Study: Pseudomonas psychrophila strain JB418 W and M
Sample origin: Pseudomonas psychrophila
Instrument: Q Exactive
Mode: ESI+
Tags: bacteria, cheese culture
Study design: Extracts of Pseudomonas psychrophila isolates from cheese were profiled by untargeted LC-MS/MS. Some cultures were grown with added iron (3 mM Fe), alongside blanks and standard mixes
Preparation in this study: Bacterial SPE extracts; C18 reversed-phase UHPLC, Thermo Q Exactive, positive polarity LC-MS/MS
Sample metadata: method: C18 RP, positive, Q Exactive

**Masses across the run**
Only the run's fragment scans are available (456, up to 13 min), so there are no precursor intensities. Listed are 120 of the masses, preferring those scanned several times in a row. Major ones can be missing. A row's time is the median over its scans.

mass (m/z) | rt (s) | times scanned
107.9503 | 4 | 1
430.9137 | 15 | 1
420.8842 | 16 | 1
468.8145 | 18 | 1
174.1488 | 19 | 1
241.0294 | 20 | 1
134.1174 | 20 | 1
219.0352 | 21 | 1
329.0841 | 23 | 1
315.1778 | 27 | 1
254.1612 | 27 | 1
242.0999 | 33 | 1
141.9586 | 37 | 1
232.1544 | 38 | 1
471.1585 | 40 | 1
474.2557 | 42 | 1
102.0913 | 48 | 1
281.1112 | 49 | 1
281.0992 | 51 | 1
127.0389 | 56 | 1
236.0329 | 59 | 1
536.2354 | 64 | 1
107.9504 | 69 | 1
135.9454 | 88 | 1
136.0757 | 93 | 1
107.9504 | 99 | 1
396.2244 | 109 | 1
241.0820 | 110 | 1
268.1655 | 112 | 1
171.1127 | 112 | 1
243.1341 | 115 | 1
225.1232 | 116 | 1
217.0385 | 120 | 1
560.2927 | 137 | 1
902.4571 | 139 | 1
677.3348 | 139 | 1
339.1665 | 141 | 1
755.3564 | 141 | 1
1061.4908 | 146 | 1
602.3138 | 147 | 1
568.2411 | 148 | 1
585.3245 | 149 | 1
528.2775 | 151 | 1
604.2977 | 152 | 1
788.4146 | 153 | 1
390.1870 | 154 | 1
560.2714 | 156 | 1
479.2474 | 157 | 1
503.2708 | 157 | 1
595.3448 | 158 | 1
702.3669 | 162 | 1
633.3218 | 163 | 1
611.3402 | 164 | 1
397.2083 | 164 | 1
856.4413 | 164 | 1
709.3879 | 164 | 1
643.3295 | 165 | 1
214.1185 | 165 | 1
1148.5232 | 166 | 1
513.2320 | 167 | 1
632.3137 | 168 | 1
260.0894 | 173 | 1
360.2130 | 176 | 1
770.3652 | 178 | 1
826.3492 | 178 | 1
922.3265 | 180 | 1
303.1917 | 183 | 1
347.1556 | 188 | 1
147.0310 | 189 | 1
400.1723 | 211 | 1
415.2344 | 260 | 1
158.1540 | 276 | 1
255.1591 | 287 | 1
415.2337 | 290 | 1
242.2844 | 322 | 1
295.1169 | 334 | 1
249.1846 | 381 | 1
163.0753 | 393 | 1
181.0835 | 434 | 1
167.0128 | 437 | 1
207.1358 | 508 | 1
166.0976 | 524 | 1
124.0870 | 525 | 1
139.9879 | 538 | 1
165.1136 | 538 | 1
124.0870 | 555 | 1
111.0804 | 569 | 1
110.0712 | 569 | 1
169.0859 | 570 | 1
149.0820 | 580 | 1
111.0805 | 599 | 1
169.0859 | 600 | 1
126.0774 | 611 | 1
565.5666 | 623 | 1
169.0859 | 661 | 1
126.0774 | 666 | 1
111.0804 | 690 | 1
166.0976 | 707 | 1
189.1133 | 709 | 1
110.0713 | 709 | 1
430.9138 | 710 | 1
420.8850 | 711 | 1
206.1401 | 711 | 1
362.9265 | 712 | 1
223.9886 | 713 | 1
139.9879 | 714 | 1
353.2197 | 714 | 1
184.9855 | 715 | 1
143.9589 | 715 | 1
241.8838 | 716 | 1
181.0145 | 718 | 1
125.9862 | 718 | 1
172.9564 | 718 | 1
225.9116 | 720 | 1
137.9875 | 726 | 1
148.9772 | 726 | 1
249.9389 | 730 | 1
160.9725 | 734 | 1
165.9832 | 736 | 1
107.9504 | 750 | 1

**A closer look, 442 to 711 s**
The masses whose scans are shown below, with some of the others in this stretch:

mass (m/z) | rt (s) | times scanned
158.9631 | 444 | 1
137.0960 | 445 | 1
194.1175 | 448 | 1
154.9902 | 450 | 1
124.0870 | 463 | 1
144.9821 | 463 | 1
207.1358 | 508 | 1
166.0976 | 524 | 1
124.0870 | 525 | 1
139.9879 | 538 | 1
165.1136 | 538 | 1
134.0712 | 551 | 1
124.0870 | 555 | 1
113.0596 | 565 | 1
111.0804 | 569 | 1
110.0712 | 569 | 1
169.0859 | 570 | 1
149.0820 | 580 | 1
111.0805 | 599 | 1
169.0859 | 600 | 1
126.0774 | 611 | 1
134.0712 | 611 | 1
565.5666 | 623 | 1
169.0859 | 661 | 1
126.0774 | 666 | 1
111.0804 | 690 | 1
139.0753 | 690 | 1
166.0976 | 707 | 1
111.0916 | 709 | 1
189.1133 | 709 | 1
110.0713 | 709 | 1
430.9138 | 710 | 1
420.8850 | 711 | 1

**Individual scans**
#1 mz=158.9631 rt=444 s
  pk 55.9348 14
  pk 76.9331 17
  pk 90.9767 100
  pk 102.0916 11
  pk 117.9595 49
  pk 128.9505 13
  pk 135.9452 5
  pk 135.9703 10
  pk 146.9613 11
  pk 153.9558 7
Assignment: Likely salt cluster ion. A better scan would help confirm this.

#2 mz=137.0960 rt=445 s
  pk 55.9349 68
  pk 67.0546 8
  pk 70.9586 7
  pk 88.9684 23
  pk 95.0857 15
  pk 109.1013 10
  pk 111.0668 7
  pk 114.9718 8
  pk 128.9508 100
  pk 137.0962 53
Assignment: Tentative composition C9H13O+. Some main peaks are unassigned, so the spectrum may be mixed.

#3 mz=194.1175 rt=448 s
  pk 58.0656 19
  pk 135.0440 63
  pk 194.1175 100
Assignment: Tentatively (4-carboxyphenyl)methyl-trimethylazanium, C[N+](C)(C)Cc1ccc(C(=O)O)cc1 (C11H16NO2, [M]+).
Annotated peaks: 58.0656 = C3H8N+; 135.0440 = C8H7O2+ (loss of C3H9N); 194.1175 = precursor
Candidates for C11H16NO2 [M]+, with the chance of each: (4-carboxyphenyl)methyl-trimethylazanium, C[N+](C)(C)Cc1ccc(C(=O)O)cc1: 0.58; (3-carboxyphenyl)methyl-trimethylazanium, C[N+](C)(C)Cc1cccc(C(=O)O)c1: 0.06; other: 0.36

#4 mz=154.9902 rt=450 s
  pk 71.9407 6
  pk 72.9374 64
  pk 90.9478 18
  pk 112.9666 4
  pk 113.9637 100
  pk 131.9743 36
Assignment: Likely inorganic or metal-containing ion.

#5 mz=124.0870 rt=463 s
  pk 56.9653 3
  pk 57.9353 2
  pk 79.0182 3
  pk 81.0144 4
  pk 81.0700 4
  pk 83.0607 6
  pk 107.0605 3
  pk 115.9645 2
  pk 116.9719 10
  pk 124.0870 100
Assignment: The ion is C6H10N3+.

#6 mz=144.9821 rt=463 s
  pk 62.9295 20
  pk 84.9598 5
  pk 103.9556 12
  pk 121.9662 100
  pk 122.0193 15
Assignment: Likely inorganic or metal-containing ion.

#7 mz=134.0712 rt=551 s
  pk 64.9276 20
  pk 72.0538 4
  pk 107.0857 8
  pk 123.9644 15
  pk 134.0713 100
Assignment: Tentative composition C7H8N3+.

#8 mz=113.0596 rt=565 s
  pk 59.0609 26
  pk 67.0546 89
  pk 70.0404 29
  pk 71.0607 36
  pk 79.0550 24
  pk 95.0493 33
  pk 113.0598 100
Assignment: Likely formula C6H8O2 ([M+H]+, ion C6H9O2+).
Annotated peaks: 67.0546 = C5H7+ (loss of CH2O2); 95.0493 = C6H7O+ (loss of H2O); 113.0598 = precursor
Candidates for C6H8O2 [M+H]+, with the chance of each: 1,2-Cyclohexanedione, O=C1CCCCC1=O: 0.44; other: 0.56

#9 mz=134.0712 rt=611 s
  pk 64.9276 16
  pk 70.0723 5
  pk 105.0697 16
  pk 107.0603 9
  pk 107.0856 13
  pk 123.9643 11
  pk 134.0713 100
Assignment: Tentative composition C7H8N3+. A better scan would help confirm this.

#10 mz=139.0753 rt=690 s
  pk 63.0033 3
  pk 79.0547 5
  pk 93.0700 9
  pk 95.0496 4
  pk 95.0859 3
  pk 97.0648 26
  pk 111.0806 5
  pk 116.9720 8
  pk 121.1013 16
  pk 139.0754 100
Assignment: The ion is C8H11O2+.
Annotated peaks: 79.0547 = C6H7+ (loss of C2H4O2); 93.0700 = C7H9+ (loss of CH2O2); 95.0496 = C6H7O+ (loss of C2H4O); 95.0859 = C7H11+ (loss of CO2); 97.0648 = C6H9O+ (loss of C2H2O); 111.0806 = C7H11O+ (loss of CO); 139.0754 = precursor
Candidates for C8H10O2 [M+H]+, with the chance of each: Anisyl alcohol, COc1ccc(CO)cc1: 0.05; [(E)-hex-2-en-4-ynyl] acetate, CC#CC=CCOC(C)=O: 0.04; 3-Acetyl-2,5-dimethylfuran, CC(=O)c1cc(C)oc1C: 0.03; other: 0.88

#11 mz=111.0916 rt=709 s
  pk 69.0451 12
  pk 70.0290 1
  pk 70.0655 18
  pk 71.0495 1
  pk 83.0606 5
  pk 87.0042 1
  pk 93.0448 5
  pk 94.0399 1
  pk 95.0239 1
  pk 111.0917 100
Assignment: The ion is C6H11N2+.
Annotated peaks: 69.0451 = C3H5N2+ (loss of C3H6); 70.0655 = C4H8N+ (loss of C2H3N); 83.0606 = C4H7N2+ (loss of C2H4); 111.0917 = precursor

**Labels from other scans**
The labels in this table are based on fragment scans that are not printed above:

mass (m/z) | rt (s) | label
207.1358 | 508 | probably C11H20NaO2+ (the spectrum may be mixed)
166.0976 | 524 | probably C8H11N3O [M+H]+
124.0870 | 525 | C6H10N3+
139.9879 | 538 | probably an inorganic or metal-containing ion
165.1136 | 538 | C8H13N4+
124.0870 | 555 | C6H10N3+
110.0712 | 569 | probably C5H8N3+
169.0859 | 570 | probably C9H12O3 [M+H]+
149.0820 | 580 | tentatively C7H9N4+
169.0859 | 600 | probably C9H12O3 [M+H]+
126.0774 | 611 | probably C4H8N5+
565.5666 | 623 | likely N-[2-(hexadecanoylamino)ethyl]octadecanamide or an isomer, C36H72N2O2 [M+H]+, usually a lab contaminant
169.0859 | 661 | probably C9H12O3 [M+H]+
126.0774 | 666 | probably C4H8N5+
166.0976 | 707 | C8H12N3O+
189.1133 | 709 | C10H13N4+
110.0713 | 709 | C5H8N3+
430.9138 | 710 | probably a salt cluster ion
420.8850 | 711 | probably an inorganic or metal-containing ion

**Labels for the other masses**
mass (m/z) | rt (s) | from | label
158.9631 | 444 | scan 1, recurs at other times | probably a salt cluster ion (perhaps background, or a peak's tail)
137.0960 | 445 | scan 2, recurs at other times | tentatively C9H13O+ (the spectrum may be mixed) (perhaps background, or a peak's tail)
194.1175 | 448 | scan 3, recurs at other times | tentatively (4-carboxyphenyl)methyl-trimethylazanium, C11H16NO2 [M]+, usually a lab contaminant (perhaps background, or a peak's tail)
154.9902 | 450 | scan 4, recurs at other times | probably an inorganic or metal-containing ion (perhaps background, or a peak's tail)
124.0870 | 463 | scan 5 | probably C6H10N3+
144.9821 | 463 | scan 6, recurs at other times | probably an inorganic or metal-containing ion (perhaps background, or a peak's tail)
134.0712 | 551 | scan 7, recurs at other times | tentatively C7H8N3+ (perhaps background, or a peak's tail)
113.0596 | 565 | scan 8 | probably C6H8O2 [M+H]+
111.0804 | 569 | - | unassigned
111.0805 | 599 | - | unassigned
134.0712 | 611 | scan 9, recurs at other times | tentatively C7H8N3+ (perhaps background, or a peak's tail)
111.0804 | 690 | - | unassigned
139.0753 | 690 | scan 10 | C8H11O2+
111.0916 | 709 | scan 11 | C6H11N2+